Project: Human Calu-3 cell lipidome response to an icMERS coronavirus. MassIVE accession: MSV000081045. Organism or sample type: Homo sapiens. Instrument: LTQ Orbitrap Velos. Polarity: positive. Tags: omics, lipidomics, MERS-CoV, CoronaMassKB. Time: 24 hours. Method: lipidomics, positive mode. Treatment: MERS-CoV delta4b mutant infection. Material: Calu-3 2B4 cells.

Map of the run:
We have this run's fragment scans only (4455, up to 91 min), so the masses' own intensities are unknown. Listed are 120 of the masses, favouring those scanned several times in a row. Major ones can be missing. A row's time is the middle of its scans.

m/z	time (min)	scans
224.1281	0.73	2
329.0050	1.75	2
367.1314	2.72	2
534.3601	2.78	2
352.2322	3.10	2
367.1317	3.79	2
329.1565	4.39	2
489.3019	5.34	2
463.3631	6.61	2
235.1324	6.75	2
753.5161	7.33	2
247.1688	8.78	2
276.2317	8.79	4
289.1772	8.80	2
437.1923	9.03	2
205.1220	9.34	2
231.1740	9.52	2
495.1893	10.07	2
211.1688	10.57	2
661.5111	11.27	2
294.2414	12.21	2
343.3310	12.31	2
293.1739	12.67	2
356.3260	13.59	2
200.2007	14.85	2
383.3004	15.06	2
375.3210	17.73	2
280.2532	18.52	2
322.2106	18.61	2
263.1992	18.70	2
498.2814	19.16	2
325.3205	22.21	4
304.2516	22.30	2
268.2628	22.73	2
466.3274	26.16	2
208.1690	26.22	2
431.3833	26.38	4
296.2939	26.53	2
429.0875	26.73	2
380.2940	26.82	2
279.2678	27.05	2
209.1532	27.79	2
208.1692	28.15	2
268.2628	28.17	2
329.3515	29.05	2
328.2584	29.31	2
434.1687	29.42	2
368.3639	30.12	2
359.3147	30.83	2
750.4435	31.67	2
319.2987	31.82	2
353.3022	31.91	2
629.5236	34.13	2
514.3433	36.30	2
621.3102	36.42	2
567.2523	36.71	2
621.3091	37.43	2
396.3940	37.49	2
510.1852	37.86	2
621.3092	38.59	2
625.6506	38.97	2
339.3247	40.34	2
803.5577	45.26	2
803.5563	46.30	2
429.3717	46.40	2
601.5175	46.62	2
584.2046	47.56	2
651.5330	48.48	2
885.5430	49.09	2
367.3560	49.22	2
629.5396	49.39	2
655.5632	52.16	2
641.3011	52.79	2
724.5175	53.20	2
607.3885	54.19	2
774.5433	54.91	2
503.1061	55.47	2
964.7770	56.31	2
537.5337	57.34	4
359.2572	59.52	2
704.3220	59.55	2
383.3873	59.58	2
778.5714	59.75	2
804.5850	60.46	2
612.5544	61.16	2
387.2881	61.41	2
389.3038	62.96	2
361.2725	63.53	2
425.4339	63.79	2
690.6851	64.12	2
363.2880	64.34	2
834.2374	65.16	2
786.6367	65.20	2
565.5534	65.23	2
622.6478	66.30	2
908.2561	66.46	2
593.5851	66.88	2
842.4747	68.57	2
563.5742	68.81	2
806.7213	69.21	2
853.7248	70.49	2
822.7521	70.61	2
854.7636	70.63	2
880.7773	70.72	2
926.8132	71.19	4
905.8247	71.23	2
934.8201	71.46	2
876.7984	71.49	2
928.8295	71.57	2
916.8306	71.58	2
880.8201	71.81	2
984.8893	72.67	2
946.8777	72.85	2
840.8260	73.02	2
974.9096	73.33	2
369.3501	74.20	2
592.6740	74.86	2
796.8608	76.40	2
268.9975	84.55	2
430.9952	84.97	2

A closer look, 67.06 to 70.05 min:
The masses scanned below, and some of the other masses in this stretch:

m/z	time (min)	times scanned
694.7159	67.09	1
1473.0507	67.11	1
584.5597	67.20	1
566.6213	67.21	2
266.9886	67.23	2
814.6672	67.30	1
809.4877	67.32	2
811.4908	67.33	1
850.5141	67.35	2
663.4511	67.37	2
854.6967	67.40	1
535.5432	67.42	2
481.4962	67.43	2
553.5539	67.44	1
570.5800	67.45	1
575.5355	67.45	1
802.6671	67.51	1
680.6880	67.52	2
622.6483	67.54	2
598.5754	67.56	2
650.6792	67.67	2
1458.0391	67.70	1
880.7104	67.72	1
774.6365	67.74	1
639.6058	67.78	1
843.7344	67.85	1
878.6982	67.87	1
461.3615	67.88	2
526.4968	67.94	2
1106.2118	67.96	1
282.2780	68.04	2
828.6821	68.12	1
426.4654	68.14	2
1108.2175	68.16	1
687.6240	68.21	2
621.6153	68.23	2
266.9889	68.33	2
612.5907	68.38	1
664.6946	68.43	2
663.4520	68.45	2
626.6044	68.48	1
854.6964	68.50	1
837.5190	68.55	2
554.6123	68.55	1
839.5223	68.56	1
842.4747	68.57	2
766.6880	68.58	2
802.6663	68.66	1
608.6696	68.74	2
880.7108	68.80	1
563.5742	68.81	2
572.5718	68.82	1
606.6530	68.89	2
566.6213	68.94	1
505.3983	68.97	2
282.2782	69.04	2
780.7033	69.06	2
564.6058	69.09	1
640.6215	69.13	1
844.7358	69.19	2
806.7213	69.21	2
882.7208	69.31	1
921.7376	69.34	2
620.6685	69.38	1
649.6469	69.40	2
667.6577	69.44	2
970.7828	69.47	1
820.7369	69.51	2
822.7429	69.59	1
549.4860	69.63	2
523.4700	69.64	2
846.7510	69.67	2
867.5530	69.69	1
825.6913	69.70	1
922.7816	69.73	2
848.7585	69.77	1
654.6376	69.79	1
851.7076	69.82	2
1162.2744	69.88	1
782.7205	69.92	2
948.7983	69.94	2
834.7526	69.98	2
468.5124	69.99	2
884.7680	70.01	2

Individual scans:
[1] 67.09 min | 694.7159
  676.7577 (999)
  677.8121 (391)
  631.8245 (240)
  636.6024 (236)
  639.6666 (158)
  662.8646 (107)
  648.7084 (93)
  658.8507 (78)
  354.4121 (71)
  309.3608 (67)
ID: Likely inorganic or metal-containing ion.

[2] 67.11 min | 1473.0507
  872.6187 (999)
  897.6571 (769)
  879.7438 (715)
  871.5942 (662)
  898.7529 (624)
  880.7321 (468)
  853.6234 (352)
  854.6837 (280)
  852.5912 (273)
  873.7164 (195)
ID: Ion formula probably C81H152NO17P2+. Some main peaks are unassigned, so the spectrum may be mixed.

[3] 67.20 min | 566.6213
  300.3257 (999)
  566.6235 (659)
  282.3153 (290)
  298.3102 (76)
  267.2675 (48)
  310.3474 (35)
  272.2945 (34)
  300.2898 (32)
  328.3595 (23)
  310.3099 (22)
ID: Ion formula probably C38H80NO+. This scan alone may not settle the call.
Peak assignments: m/z 267.2675 C18H35O+; m/z 282.3153 C19H40N+; m/z 298.3102 C19H40NO+; m/z 300.3257 C19H42NO+; m/z 566.6235 precursor

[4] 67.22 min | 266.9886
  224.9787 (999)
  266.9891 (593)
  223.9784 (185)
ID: Likely inorganic or metal-containing ion.

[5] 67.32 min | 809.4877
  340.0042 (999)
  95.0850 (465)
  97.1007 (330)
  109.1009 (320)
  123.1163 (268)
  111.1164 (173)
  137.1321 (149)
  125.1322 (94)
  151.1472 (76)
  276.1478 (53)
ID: Low-mass fragments fit 151.1472 C11H19+, 137.1321 C10H17+, 125.1322 C9H17+, 123.1163 C9H15+, 111.1164 C8H15+, 109.1009 C8H13+, 97.1007 C7H13+, 95.0850 C7H11+.

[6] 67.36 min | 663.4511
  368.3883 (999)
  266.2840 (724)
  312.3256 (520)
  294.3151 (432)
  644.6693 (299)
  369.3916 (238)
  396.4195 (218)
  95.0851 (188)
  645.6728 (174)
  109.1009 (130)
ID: The ion is C42H64O4P+. This scan alone may not settle the call.

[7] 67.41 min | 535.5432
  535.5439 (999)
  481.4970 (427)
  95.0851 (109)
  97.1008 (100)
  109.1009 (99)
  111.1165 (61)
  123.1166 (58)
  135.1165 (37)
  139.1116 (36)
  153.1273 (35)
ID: Likely inorganic or metal-containing ion. This scan alone may not settle the call.

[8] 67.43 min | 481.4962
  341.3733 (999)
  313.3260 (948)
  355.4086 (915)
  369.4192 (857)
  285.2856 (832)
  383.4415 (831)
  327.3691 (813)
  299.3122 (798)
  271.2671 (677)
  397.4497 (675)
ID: Ion formula probably C32H65O2+. This scan alone may not settle the call. Some main peaks are unassigned, so the spectrum may be mixed.

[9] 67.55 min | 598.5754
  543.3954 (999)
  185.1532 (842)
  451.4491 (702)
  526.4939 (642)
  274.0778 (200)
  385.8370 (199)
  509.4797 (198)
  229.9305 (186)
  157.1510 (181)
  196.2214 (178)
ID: Ion formula probably C37H76NO4+. This scan alone may not settle the call.

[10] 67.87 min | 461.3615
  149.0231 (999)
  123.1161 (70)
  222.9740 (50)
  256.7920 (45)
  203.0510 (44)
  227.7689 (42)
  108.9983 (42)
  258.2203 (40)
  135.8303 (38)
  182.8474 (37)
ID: Ion formula probably C29H49O4+.
Peak assignments: m/z 123.1161 C9H15+; m/z 149.0231 C8H5O3+
Structure candidates for C29H48O4 [M+H]+, most likely first: 1-O-decyl 2-O-undecyl benzene-1,2-dicarboxylate, CCCCCCCCCCCOC(=O)c1ccccc1C(=O)OCCCCCCCCCC 0.19; 1-O-decyl 2-O-(9-methyldecyl) benzene-1,2-dicarboxylate, CCCCCCCCCCOC(=O)c1ccccc1C(=O)OCCCCCCCCC(C)C 0.10; 2-O-(8-methylnonyl) 1-O-undecyl benzene-1,2-dicarboxylate, CCCCCCCCCCCOC(=O)c1ccccc1C(=O)OCCCCCCCC(C)C 0.06; other 0.65

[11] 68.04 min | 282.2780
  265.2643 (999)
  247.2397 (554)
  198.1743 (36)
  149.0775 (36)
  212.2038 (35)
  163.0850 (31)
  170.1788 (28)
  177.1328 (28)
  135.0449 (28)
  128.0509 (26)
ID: Ion formula probably C18H36NO+. Some main peaks are unassigned, so the spectrum may be mixed.

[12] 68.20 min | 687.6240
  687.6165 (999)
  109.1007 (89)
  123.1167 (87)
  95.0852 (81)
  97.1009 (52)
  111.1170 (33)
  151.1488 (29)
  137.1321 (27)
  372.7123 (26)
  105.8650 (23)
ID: Low-mass fragments fit 137.1321 C10H17+, 123.1167 C9H15+, 111.1170 C8H15+, 109.1007 C8H13+, 97.1009 C7H13+, 95.0852 C7H11+. Ranked ion formulas (unconfirmed): C40H83N2O6+, score 0.28.

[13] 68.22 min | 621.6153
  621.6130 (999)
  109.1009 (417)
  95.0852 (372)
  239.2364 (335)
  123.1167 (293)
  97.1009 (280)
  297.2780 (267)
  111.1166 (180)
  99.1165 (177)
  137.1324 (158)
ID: Ranked ion formulas (unconfirmed): C41H81O3+, score 0.76. Top candidate: [M+H]+ of C41H80O3. Under C41H81O3+: peaks explained: 297.2780 C19H37O2+, 239.2364 C16H31O+, 137.1324 C10H17+, 123.1167 C9H15+, 111.1166 C8H15+, 109.1009 C8H13+, 99.1165 C7H15+, 97.1009 C7H13+, 95.0852 C7H11+.

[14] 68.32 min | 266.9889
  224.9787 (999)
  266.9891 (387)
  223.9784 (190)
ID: Likely inorganic or metal-containing ion.

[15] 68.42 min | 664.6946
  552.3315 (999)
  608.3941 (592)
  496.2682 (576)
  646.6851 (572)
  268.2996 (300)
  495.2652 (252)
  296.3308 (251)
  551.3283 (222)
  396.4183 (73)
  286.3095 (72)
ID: C44H90NO2+; most likely C44H89NO2 as [M+H]+. No structure assigned. Some main peaks are unassigned, so the spectrum may be mixed.

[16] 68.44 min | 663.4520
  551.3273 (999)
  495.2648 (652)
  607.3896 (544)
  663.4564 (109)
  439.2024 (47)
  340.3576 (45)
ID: Likely Tris(2,4-di-tert-butylphenyl)phosphate, CC(C)(C)c1ccc(OP(=O)(Oc2ccc(C(C)(C)C)cc2C(C)(C)C)Oc2ccc(C(C)(C)C)cc2C(C)(C)C)c(C(C)(C)C)c1 or a close isomer (C42H63O4P, [M+H]+). Likely class: Organic phosphoric acids and derivatives.
Peak assignments: m/z 439.2024 C26H32O4P+; m/z 495.2648 C30H40O4P+ loss of C12H24; m/z 551.3273 C34H48O4P+ loss of C8H16; m/z 607.3896 C38H56O4P+ loss of C4H8; m/z 663.4564 precursor
Structure candidates for C42H63O4P [M+H]+, most likely first: Tris(2,4-di-tert-butylphenyl)phosphate, CC(C)(C)c1ccc(OP(=O)(Oc2ccc(C(C)(C)C)cc2C(C)(C)C)Oc2ccc(C(C)(C)C)cc2C(C)(C)C)c(C(C)(C)C)c1 0.40; tris(3,5-ditert-butylphenyl) phosphate, CC(C)(C)c1cc(OP(=O)(Oc2cc(C(C)(C)C)cc(C(C)(C)C)c2)Oc2cc(C(C)(C)C)cc(C(C)(C)C)c2)cc(C(C)(C)C)c1 0.04; other 0.56

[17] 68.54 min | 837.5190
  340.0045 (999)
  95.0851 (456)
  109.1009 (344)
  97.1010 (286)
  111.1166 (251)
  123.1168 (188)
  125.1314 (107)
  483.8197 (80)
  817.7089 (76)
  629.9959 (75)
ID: Low-mass fragments fit 123.1168 C9H15+, 111.1166 C8H15+, 109.1009 C8H13+, 97.1010 C7H13+, 95.0851 C7H11+.

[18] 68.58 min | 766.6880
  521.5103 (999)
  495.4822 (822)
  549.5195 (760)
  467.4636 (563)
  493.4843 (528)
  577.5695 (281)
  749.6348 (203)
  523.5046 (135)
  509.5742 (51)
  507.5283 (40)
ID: The ion is C47H92NO6+. This scan alone may not settle the call.

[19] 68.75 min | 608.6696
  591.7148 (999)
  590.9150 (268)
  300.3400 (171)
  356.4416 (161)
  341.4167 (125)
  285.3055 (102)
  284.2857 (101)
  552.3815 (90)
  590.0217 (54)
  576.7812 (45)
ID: Ion formula probably C41H86NO+. This scan alone may not settle the call.

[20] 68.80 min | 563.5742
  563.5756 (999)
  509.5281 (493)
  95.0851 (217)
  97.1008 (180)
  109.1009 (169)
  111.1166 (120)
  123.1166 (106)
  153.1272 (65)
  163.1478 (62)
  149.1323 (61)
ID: Ion formula probably C38H75O2+. This scan alone may not settle the call.
Peak assignments: m/z 95.0851 C7H11+; m/z 97.1008 C7H13+; m/z 109.1009 C8H13+; m/z 111.1166 C8H15+; m/z 123.1166 C9H15+; m/z 149.1323 C11H17+; m/z 153.1272 C10H17O+; m/z 163.1478 C12H19+; m/z 509.5281 C34H69O2+ loss of C4H6; m/z 563.5756 precursor

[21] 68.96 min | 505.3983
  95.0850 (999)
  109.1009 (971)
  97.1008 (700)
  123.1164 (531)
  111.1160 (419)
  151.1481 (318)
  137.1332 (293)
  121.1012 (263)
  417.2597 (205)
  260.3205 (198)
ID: Low-mass fragments fit 151.1481 C11H19+, 123.1164 C9H15+, 121.1012 C9H13+, 111.1160 C8H15+, 109.1009 C8H13+, 97.1008 C7H13+, 95.0850 C7H11+.

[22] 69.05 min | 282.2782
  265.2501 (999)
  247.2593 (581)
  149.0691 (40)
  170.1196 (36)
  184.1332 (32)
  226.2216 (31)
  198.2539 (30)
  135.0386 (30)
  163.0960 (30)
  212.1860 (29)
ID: The ion is C18H36NO+. This scan alone may not settle the call.

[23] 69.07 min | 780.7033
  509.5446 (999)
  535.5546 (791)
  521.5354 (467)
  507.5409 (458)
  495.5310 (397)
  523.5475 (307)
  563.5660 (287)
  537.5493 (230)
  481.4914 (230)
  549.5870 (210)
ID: Ion formula probably C48H94NO6+. This scan alone may not settle the call.

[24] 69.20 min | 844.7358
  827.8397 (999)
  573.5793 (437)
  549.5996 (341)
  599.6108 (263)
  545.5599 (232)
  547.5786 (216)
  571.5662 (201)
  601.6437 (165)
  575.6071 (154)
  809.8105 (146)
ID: Ion formula probably C53H98NO6+.

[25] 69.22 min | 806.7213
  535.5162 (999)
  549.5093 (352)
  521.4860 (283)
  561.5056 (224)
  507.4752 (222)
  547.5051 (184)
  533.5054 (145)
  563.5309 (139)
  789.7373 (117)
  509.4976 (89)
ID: The ion is C50H96NO6+. This scan alone may not settle the call.

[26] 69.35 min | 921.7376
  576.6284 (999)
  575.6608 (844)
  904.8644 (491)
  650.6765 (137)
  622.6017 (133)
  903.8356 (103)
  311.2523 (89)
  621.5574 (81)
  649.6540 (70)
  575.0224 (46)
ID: Ion formula probably C54H102N2O7P+. Another ion of the same compound would help confirm this.

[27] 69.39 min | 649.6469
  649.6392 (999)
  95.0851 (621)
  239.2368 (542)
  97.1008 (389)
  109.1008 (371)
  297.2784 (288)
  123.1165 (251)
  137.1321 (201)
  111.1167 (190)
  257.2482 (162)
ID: Ranked ion formulas (unconfirmed): C43H85O3+, score 0.86. Top candidate: [M+H]+ of C43H84O3. Under C43H85O3+: fragments: 297.2784 C19H37O2+, 257.2482 C16H33O2+, 239.2368 C16H31O+, 137.1321 C10H17+, 123.1165 C9H15+, 111.1167 C8H15+, 109.1008 C8H13+, 97.1008 C7H13+, 95.0851 C7H11+.

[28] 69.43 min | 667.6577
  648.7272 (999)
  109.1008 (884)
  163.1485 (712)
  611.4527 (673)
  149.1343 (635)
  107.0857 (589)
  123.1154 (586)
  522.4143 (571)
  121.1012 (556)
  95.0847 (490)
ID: Ion formula probably C43H87O4+. This scan alone may not settle the call.

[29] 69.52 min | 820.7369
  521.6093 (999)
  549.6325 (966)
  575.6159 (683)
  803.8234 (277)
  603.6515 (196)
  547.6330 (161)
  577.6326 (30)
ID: Ion formula probably C51H98NO6+. This scan alone may not settle the call.

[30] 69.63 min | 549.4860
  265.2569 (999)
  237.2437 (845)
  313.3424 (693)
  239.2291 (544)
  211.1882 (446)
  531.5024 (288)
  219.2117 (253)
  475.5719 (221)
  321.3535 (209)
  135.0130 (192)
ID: The ion is C35H65O4+. This scan alone may not settle the call.

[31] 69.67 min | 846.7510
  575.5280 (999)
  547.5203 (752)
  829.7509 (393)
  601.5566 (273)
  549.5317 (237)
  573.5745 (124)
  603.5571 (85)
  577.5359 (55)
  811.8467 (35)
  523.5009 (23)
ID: Ion formula probably C53H100NO6+. This scan alone may not settle the call.
Peak assignments: m/z 575.5280 C37H69NO3+•; m/z 601.5566 C40H73O3+; m/z 829.7509 C53H99NO5+•

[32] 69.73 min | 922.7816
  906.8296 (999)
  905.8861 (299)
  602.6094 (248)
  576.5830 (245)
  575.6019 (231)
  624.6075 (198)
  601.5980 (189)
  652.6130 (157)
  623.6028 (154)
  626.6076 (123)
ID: Ion formula probably C59H104NO6+.

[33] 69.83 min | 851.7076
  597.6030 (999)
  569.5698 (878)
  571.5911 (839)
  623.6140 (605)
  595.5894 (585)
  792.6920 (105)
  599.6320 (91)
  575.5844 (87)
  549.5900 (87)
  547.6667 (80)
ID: Ion formula probably C53H96NaO6+. This scan alone may not settle the call.

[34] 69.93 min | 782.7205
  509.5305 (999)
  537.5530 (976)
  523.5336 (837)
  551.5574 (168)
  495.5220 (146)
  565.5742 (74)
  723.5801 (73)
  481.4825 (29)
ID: Ion formula probably C48H96NO6+.
Peak assignments: m/z 509.5305 C34H69O2+

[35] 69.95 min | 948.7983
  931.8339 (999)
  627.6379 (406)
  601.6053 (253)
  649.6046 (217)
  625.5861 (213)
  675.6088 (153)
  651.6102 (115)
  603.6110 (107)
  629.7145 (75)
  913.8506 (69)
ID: Ion formula probably C61H106NO6+.

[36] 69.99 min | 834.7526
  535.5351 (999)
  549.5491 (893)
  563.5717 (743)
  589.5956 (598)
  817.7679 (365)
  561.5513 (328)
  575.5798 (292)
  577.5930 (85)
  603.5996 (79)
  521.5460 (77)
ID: Ion formula probably C52H100NO6+.

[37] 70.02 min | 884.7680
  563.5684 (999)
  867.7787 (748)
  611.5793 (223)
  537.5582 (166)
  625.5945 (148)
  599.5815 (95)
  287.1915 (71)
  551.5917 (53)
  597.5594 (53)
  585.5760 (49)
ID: Ion formula probably C56H102NO6+. This scan alone may not settle the call.

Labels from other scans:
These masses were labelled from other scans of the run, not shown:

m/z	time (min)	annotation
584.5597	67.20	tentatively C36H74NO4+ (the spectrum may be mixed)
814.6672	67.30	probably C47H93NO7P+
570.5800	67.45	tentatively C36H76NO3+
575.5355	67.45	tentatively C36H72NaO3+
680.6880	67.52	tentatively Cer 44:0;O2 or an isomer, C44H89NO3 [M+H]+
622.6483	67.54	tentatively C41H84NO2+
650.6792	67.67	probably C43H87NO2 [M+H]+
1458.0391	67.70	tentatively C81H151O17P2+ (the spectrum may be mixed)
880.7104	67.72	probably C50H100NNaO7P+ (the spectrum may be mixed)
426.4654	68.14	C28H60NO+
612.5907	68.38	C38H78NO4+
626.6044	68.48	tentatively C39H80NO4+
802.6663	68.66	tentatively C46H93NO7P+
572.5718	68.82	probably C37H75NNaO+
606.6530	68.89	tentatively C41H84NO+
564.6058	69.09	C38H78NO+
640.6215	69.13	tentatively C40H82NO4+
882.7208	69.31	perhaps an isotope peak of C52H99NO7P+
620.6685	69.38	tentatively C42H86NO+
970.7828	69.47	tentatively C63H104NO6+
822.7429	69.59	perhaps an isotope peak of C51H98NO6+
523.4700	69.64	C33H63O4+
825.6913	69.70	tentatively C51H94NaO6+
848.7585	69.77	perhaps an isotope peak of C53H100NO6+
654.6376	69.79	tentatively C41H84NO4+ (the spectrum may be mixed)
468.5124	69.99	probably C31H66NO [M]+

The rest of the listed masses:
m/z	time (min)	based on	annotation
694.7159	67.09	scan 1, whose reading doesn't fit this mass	unknown
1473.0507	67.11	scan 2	tentatively C81H152NO17P2+ (the spectrum may be mixed)
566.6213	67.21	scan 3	tentatively C38H80NO+
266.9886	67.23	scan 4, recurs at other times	probably an inorganic or metal-containing ion (perhaps background, or a peak's tail)
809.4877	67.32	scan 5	unknown
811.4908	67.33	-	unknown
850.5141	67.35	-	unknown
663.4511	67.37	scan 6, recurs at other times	probably C42H64O4P+ (perhaps background, or a peak's tail)
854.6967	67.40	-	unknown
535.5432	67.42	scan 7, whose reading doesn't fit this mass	unknown
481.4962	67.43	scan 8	tentatively C32H65O2+ (the spectrum may be mixed)
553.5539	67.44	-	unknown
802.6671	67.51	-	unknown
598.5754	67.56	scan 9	tentatively C37H76NO4+
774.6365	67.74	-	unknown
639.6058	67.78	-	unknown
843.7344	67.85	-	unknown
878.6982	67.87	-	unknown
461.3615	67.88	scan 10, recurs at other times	tentatively C29H49O4+ (perhaps background, or a peak's tail)
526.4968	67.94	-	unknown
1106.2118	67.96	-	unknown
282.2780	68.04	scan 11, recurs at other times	tentatively C18H36NO+ (the spectrum may be mixed) (perhaps background, or a peak's tail)
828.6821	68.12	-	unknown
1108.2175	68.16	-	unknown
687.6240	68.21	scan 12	unknown
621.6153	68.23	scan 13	unknown
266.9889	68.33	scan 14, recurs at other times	probably an inorganic or metal-containing ion (perhaps background, or a peak's tail)
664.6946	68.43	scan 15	probably C44H89NO2 [M+H]+ (the spectrum may be mixed)
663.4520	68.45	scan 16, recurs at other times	likely Tris(2,4-di-tert-butylphenyl)phosphate or an isomer, C42H63O4P [M+H]+, usually a lab contaminant (perhaps background, or a peak's tail)
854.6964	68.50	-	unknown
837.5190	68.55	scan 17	unknown
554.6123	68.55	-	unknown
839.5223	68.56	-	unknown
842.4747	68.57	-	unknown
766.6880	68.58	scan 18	probably C47H92NO6+
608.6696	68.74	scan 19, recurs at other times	tentatively C41H86NO+ (perhaps background, or a peak's tail)
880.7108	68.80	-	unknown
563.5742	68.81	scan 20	tentatively C38H75O2+
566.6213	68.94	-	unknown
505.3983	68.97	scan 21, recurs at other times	unknown (perhaps background, or a peak's tail)
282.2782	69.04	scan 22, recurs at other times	probably C18H36NO+ (perhaps background, or a peak's tail)
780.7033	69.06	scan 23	tentatively C48H94NO6+
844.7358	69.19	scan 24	tentatively C53H98NO6+
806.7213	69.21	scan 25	probably C50H96NO6+
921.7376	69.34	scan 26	tentatively C54H102N2O7P+
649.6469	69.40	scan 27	unknown
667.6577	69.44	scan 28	tentatively C43H87O4+
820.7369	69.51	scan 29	tentatively C51H98NO6+
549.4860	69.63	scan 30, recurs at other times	probably C35H65O4+ (perhaps background, or a peak's tail)
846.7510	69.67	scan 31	tentatively C53H100NO6+
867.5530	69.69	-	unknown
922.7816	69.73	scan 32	tentatively C59H104NO6+
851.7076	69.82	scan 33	tentatively C53H96NaO6+
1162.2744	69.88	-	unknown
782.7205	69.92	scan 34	tentatively C48H96NO6+
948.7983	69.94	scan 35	tentatively C61H106NO6+
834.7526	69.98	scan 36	tentatively C52H100NO6+
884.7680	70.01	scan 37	tentatively C56H102NO6+